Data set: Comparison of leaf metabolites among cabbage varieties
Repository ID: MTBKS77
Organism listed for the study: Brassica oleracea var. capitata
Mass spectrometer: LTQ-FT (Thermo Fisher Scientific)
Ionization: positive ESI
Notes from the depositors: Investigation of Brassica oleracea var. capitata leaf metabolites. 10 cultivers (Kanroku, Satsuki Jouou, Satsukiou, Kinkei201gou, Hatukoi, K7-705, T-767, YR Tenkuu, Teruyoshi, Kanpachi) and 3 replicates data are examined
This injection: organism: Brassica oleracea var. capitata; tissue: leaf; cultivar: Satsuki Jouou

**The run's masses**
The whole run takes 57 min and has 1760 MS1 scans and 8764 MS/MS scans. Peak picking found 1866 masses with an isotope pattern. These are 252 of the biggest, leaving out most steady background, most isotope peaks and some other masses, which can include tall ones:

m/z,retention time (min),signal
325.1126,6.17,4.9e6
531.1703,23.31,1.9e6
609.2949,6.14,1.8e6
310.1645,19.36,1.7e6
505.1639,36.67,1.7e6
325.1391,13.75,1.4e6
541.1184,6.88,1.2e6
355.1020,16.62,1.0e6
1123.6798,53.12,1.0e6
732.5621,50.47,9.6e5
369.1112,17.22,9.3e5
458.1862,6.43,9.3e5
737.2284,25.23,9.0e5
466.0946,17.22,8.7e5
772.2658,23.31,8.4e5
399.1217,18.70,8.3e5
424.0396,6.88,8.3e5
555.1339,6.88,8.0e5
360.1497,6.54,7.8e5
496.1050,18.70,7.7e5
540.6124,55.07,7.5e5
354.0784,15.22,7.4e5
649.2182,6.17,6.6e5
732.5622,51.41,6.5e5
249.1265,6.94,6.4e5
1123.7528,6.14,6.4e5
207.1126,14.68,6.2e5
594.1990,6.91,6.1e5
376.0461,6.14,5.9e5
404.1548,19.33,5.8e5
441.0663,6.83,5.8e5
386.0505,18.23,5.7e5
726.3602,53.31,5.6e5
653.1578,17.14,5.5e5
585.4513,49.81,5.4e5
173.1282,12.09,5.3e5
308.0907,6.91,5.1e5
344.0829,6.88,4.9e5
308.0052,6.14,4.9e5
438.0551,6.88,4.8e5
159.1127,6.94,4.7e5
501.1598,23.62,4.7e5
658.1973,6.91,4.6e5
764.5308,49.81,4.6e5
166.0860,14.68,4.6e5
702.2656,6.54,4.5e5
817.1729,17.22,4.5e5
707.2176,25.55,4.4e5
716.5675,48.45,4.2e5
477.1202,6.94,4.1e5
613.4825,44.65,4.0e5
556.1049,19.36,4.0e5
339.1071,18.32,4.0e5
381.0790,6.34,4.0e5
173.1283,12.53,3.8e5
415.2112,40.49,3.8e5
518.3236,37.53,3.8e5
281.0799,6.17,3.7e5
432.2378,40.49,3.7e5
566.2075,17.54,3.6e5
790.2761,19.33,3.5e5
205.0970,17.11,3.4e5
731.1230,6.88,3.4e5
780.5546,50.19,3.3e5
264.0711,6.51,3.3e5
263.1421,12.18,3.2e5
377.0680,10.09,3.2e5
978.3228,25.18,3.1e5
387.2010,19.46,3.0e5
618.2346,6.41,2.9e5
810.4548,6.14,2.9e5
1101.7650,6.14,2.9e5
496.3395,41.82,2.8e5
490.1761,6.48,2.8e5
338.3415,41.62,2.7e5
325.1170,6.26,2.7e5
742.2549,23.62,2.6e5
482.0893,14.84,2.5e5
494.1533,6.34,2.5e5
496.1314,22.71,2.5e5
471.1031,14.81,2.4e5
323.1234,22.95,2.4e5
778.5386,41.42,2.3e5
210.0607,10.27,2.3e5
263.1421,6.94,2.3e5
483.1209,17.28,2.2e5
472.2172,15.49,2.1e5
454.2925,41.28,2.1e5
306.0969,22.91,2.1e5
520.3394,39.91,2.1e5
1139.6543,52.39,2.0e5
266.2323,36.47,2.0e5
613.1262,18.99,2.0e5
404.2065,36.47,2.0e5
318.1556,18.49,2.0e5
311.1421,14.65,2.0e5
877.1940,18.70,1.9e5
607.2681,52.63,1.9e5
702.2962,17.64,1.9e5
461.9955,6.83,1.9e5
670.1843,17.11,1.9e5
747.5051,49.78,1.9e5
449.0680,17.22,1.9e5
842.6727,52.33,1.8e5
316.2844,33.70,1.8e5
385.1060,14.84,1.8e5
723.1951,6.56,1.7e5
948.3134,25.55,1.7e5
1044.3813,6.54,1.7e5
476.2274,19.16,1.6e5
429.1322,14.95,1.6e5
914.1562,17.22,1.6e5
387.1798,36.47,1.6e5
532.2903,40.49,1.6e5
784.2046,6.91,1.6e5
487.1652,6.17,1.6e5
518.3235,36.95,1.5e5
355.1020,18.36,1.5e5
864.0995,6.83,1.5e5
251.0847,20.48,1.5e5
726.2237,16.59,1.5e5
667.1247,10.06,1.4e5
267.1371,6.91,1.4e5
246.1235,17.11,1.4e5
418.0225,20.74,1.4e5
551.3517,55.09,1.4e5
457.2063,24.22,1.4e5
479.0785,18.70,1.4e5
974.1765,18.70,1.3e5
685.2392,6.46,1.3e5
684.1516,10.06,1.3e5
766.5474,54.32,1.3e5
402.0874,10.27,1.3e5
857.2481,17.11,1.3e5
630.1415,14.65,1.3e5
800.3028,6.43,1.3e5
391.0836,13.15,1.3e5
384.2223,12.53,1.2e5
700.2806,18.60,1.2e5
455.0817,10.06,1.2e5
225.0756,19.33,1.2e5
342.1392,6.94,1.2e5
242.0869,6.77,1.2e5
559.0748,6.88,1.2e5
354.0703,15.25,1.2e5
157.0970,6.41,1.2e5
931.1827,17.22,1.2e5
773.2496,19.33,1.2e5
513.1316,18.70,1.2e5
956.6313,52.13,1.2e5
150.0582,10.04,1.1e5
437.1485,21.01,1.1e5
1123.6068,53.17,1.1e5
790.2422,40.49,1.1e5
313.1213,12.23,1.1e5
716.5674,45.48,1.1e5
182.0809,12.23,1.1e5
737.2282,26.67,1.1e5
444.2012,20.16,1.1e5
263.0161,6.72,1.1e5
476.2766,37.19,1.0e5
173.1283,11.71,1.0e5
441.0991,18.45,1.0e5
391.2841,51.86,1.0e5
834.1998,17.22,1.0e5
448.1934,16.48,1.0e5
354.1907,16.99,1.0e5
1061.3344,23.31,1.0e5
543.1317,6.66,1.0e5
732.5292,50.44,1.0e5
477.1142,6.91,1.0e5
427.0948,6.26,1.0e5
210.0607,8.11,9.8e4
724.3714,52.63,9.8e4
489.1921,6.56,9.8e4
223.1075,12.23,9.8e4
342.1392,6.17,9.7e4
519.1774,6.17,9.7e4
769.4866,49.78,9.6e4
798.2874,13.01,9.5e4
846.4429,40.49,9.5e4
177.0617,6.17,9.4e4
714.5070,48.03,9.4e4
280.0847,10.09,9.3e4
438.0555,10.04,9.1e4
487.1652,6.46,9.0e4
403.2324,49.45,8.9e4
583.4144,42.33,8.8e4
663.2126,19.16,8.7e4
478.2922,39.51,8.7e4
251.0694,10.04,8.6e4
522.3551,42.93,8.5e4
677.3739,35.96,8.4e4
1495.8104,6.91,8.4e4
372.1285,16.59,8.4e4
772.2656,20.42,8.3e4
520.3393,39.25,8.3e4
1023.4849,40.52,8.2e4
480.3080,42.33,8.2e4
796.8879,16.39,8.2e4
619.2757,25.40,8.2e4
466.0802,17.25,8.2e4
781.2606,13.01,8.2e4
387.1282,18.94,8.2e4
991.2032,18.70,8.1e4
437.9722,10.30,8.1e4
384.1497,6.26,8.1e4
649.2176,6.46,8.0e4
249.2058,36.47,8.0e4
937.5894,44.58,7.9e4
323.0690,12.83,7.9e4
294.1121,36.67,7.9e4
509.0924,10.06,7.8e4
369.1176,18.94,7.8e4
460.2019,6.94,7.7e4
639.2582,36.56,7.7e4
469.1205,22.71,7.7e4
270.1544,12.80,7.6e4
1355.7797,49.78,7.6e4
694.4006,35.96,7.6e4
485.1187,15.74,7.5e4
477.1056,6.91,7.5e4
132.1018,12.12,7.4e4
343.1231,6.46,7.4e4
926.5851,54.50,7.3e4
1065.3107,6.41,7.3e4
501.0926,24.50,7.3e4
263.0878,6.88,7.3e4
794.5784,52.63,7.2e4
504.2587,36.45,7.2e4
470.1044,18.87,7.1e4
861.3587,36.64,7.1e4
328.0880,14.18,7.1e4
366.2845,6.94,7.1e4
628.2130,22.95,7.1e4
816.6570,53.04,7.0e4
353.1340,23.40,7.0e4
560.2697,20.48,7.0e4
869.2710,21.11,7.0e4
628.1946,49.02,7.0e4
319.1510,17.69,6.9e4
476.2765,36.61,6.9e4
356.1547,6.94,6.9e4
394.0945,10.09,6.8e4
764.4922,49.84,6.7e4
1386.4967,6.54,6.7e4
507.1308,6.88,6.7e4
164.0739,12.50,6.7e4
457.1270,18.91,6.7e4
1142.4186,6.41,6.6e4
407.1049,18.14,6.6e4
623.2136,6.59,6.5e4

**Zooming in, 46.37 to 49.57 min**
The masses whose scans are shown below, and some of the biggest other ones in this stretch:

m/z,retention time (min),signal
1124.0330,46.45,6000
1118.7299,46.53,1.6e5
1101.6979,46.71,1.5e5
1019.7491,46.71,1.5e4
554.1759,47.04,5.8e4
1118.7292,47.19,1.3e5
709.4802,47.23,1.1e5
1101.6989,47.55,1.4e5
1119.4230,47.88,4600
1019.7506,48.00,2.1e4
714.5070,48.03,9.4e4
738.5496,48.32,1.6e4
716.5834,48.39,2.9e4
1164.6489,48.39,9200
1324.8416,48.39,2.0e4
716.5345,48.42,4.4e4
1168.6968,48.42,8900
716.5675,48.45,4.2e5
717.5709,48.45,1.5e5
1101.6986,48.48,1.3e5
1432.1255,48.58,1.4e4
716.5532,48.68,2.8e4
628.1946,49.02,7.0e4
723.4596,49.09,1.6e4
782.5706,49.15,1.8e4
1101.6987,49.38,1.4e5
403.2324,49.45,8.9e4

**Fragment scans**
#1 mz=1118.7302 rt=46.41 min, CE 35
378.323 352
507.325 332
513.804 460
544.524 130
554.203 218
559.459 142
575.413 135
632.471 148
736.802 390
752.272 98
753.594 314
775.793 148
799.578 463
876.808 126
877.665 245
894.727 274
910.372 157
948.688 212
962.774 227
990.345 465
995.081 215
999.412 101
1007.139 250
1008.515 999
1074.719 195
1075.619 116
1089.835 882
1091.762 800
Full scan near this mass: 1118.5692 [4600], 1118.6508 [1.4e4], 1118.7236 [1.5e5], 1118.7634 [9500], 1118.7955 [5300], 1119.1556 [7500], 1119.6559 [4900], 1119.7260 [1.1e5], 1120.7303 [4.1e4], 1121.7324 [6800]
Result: Best ion formula, uncertain: C60H96N9O11+. This ion alone may not settle the call. Some main peaks are unassigned, so the spectrum may be mixed.

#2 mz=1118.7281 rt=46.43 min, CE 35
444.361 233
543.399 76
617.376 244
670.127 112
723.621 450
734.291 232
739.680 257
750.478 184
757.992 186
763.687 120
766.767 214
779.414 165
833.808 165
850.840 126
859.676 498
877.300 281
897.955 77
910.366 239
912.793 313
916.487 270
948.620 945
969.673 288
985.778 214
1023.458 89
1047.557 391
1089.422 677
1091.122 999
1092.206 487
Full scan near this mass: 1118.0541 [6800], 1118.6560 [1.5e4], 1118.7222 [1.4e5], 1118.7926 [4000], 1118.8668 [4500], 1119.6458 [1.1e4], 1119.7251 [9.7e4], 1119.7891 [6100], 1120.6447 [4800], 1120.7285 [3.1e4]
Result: Best ion formula, uncertain: C60H96N9O11+. This ion alone may not settle the call. Some main peaks are unassigned, so the spectrum may be mixed.

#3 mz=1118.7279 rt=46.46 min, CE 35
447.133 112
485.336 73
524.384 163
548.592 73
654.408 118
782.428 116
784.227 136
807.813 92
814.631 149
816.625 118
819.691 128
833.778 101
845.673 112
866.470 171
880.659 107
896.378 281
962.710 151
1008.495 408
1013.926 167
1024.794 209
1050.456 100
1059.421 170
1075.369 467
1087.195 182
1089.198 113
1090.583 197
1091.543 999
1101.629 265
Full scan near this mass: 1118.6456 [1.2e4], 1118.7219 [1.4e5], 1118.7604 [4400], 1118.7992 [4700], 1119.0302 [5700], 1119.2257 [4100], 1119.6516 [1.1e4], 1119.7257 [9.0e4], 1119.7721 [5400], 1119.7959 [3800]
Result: Best ion formula, uncertain: C60H96N9O11+. This ion alone may not settle the call. Some main peaks are unassigned, so the spectrum may be mixed.

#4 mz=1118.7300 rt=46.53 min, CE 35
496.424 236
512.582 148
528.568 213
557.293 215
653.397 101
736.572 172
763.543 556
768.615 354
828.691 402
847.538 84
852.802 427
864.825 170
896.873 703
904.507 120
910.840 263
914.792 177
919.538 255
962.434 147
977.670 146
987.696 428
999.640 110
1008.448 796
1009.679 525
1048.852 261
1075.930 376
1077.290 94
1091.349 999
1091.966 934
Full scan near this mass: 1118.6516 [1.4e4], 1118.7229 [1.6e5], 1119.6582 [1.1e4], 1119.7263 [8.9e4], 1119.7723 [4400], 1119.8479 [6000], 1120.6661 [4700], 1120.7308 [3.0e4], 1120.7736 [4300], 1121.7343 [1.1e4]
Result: Best ion formula, uncertain: C60H96N9O11+. This ion alone may not settle the call. Some main peaks are unassigned, so the spectrum may be mixed.

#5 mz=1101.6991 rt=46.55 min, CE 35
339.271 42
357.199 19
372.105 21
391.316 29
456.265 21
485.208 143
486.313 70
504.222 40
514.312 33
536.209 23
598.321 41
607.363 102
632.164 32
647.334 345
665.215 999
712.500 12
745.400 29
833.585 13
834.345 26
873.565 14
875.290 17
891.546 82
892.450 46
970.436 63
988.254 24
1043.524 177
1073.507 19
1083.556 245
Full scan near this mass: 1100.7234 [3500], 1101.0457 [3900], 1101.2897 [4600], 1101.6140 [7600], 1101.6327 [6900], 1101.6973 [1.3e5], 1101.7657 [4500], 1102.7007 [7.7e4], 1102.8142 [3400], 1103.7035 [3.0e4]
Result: [M+H]+ of C60H92N8O11; a weak lead is Aureobasidin A, CCC(C)C1NC(=O)C2CCCN2C(=O)C(Cc2ccccc2)N(C)C(=O)C(Cc2ccccc2)NC(=O)C(C(C)C)N(C)C(=O)C(C(C)CC)OC(=O)C(C(C)(C)O)N(C)C(=O)C(CC(C)C)NC(=O)C(C(C)C)N(C)C1=O or something close to it. This scan alone may not settle the call.

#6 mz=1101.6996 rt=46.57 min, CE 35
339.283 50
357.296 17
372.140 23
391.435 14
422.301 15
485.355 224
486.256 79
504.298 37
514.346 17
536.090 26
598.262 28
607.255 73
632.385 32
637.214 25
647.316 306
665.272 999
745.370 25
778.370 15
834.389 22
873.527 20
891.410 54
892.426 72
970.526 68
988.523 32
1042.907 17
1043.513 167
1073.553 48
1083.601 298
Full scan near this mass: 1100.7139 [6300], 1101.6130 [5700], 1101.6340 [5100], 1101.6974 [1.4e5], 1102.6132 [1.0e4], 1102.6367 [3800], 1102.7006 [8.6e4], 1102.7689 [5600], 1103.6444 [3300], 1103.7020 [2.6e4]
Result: [M+H]+ of C60H92N8O11; a weak lead is Aureobasidin A, CCC(C)C1NC(=O)C2CCCN2C(=O)C(Cc2ccccc2)N(C)C(=O)C(Cc2ccccc2)NC(=O)C(C(C)C)N(C)C(=O)C(C(C)CC)OC(=O)C(C(C)(C)O)N(C)C(=O)C(CC(C)C)NC(=O)C(C(C)C)N(C)C1=O or something close to it. This scan alone may not settle the call.

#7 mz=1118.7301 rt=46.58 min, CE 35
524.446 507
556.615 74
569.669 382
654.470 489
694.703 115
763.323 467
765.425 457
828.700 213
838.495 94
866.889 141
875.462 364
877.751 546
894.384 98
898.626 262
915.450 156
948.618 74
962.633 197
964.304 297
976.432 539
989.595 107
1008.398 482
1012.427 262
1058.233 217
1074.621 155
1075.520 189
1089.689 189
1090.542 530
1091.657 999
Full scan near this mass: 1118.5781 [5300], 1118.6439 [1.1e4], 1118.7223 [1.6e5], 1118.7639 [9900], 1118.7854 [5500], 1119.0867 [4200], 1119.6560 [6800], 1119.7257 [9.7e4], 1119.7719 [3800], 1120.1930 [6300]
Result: Best ion formula, uncertain: C60H96N9O11+. This ion alone may not settle the call. Some main peaks are unassigned, so the spectrum may be mixed.

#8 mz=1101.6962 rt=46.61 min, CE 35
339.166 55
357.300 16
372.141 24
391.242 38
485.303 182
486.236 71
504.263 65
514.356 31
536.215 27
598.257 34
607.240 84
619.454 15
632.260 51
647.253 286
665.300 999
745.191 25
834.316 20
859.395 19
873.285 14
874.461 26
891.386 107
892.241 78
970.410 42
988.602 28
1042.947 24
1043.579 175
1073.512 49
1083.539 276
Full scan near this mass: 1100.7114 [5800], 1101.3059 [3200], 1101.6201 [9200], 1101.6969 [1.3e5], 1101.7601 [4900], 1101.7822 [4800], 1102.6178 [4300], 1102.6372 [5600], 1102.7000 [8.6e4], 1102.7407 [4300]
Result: [M+H]+ of C60H92N8O11; a weak lead is Aureobasidin A, CCC(C)C1NC(=O)C2CCCN2C(=O)C(Cc2ccccc2)N(C)C(=O)C(Cc2ccccc2)NC(=O)C(C(C)C)N(C)C(=O)C(C(C)CC)OC(=O)C(C(C)(C)O)N(C)C(=O)C(CC(C)C)NC(=O)C(C(C)C)N(C)C1=O or something close to it. Likely class: Peptidomimetics. This scan alone may not settle the call.

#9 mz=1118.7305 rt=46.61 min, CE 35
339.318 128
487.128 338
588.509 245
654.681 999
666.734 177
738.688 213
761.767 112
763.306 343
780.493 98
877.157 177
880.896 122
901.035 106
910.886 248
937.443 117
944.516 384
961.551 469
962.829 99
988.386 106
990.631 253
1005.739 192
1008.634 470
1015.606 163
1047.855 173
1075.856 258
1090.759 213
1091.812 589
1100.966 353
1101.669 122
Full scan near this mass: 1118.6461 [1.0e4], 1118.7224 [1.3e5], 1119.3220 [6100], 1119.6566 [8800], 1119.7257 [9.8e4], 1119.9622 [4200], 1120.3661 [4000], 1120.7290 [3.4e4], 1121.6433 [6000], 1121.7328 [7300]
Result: Best ion formula, uncertain: C60H96N9O11+. This ion alone may not settle the call.

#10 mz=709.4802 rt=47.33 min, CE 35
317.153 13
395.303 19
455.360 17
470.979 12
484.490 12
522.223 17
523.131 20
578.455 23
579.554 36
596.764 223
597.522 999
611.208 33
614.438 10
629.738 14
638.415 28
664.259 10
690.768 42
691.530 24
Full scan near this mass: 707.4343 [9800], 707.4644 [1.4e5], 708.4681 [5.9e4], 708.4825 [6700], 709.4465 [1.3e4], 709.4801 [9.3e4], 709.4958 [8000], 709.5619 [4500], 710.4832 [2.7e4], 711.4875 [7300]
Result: Best ion formula, uncertain: C40H70O8P+. This scan alone may not settle the call. Some main peaks are unassigned, so the spectrum may be mixed.

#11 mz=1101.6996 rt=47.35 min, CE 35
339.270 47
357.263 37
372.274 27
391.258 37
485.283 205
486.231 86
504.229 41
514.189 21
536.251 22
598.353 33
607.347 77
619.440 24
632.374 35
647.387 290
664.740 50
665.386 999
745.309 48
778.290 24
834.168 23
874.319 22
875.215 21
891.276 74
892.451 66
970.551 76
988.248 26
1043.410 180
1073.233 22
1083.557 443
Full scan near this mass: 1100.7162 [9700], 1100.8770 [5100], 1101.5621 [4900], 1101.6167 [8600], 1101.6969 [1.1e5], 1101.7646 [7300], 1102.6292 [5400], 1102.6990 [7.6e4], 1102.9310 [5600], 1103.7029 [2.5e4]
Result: Assigned ions: 970.551 C54H76N5O11+, 745.309 C39H45N4O11+. [M+H]+ of C60H92N8O11; a weak lead is Aureobasidin A, CCC(C)C1NC(=O)C2CCCN2C(=O)C(Cc2ccccc2)N(C)C(=O)C(Cc2ccccc2)NC(=O)C(C(C)C)N(C)C(=O)C(C(C)CC)OC(=O)C(C(C)(C)O)N(C)C(=O)C(CC(C)C)NC(=O)C(C(C)C)N(C)C1=O or something close to it. Likely class: Peptidomimetics.

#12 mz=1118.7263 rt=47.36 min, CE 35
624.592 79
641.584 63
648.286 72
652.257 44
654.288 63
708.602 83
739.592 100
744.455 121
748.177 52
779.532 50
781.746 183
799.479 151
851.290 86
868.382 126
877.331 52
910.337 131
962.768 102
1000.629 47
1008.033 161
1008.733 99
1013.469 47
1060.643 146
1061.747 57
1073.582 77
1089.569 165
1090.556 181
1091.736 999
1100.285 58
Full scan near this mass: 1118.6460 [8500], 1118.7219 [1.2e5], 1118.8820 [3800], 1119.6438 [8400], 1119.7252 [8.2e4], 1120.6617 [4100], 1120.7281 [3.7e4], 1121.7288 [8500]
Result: Best ion formula, uncertain: C60H96N9O11+. This ion alone may not settle the call. Some main peaks are unassigned, so the spectrum may be mixed.

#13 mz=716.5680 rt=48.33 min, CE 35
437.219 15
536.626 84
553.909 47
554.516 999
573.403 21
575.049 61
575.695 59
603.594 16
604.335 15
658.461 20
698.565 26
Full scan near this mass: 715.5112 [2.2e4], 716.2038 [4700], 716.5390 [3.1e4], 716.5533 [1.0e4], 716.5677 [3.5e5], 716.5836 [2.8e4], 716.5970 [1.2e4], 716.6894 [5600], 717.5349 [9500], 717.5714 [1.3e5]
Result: Neutral losses: C6H10O5 to 554.516. Best ion formula, uncertain: C40H78NO9+.

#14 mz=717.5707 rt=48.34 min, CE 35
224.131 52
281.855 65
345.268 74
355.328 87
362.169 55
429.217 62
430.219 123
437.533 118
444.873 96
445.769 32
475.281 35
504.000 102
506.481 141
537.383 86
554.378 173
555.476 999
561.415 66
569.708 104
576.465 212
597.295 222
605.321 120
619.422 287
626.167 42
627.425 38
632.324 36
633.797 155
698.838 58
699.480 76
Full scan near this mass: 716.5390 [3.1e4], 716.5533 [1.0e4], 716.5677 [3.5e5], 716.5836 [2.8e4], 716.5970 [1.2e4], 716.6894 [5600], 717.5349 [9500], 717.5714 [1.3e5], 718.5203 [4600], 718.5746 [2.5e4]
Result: Best ion formula, uncertain: C40H78NO9+. What was isolated is the M+1 isotope of that ion.

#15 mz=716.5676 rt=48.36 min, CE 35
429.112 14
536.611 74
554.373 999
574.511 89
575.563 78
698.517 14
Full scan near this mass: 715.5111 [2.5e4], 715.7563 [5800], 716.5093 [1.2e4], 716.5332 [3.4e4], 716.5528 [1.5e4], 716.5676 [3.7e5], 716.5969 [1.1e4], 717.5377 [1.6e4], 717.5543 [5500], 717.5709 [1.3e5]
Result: Best ion formula, uncertain: C40H78NO9+. This scan alone may not settle the call. Some main peaks are unassigned, so the spectrum may be mixed.

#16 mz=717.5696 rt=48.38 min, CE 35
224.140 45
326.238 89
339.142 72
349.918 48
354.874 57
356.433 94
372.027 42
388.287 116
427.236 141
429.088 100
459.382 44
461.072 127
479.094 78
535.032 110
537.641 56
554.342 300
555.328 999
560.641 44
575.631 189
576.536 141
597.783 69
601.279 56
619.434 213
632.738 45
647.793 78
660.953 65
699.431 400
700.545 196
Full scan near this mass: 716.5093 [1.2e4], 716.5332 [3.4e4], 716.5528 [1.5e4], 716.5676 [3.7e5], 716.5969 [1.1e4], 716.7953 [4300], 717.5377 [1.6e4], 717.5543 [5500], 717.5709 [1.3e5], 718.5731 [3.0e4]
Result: Neutral losses: NH3 to 700.545. Best ion formula, uncertain: C40H78NO9+. What was isolated is the M+1 isotope of that ion.

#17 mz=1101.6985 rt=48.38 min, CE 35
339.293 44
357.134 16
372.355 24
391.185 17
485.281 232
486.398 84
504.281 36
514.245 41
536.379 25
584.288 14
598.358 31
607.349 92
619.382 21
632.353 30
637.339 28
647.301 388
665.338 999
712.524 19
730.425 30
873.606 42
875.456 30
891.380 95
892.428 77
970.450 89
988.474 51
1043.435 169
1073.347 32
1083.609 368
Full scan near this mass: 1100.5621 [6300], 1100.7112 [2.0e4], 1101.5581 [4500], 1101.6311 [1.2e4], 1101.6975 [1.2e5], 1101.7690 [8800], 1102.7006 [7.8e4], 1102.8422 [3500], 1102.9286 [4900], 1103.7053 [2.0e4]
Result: [M+H]+ of C60H92N8O11; a weak lead is Aureobasidin A, CCC(C)C1NC(=O)C2CCCN2C(=O)C(Cc2ccccc2)N(C)C(=O)C(Cc2ccccc2)NC(=O)C(C(C)C)N(C)C(=O)C(C(C)CC)OC(=O)C(C(C)(C)O)N(C)C(=O)C(CC(C)C)NC(=O)C(C(C)C)N(C)C1=O or something close to it. This scan alone may not settle the call.

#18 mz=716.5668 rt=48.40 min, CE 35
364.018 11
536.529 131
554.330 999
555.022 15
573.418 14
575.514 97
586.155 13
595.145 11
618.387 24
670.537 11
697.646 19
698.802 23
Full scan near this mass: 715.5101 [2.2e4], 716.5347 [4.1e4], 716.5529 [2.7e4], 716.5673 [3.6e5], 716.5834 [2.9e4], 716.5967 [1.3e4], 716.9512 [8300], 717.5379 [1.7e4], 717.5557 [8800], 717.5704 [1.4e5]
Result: Best ion formula, uncertain: C40H78NO9+. This scan alone may not settle the call. Some main peaks are unassigned, so the spectrum may be mixed.

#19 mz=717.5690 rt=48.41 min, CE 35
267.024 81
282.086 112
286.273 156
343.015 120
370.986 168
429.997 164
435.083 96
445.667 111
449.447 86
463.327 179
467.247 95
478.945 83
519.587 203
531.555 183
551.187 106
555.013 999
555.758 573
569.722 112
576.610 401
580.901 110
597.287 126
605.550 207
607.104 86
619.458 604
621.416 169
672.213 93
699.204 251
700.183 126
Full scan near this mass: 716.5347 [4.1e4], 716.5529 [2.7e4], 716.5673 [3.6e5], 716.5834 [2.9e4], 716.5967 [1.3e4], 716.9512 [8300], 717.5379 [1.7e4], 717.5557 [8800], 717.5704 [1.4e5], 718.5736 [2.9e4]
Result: Best ion formula, uncertain: C40H78NO9+. What was isolated is the M+1 isotope of that ion.

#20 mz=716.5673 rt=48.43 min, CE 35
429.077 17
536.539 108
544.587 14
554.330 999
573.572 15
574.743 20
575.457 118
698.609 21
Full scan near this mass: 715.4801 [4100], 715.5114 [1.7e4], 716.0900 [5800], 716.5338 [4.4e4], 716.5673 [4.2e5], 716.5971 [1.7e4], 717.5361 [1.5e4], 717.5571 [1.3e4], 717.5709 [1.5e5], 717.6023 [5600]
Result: Best ion formula, uncertain: C40H78NO9+. This scan alone may not settle the call. Some main peaks are unassigned, so the spectrum may be mixed.

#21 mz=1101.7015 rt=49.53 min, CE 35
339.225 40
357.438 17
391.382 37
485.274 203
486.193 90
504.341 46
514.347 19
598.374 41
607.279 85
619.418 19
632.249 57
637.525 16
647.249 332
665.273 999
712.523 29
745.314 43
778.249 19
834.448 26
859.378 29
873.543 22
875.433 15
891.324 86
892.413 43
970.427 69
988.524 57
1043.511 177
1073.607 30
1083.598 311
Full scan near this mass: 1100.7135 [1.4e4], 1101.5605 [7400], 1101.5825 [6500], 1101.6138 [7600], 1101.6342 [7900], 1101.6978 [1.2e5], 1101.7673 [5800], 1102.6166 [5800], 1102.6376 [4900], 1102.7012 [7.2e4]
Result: [M+H]+ of C60H92N8O11; a weak lead is Aureobasidin A, CCC(C)C1NC(=O)C2CCCN2C(=O)C(Cc2ccccc2)N(C)C(=O)C(Cc2ccccc2)NC(=O)C(C(C)C)N(C)C(=O)C(C(C)CC)OC(=O)C(C(C)(C)O)N(C)C(=O)C(CC(C)C)NC(=O)C(C(C)C)N(C)C1=O or something close to it. This scan alone may not settle the call.

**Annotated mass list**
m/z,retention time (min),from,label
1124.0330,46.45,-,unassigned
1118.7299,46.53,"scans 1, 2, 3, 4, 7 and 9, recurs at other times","tentatively C60H96N9O11+ (the spectrum may be mixed) (perhaps background, or a peak's tail)"
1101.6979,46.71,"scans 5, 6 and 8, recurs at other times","tentatively Aureobasidin A or an isomer, C60H92N8O11 [M+H]+ (perhaps background, or a peak's tail)"
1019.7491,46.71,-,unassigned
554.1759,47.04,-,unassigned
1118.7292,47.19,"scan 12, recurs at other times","tentatively C60H96N9O11+ (the spectrum may be mixed) (perhaps background, or a peak's tail)"
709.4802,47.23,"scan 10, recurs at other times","tentatively C40H70O8P+ (the spectrum may be mixed) (perhaps background, or a peak's tail)"
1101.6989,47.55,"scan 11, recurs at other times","tentatively Aureobasidin A or an isomer, C60H92N8O11 [M+H]+ (perhaps background, or a peak's tail)"
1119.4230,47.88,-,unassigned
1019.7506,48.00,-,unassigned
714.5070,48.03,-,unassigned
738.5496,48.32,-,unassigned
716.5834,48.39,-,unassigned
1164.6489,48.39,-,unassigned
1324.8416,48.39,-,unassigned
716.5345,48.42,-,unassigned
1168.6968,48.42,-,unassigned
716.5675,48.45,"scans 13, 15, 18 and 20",tentatively C40H78NO9+
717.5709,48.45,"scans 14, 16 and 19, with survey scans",probably an isotope peak of 716.5675
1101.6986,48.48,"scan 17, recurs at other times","tentatively Aureobasidin A or an isomer, C60H92N8O11 [M+H]+ (perhaps background, or a peak's tail)"
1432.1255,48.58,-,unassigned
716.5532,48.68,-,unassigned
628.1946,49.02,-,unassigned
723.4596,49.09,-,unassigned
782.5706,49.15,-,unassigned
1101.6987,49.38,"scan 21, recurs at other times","tentatively Aureobasidin A or an isomer, C60H92N8O11 [M+H]+ (perhaps background, or a peak's tail)"
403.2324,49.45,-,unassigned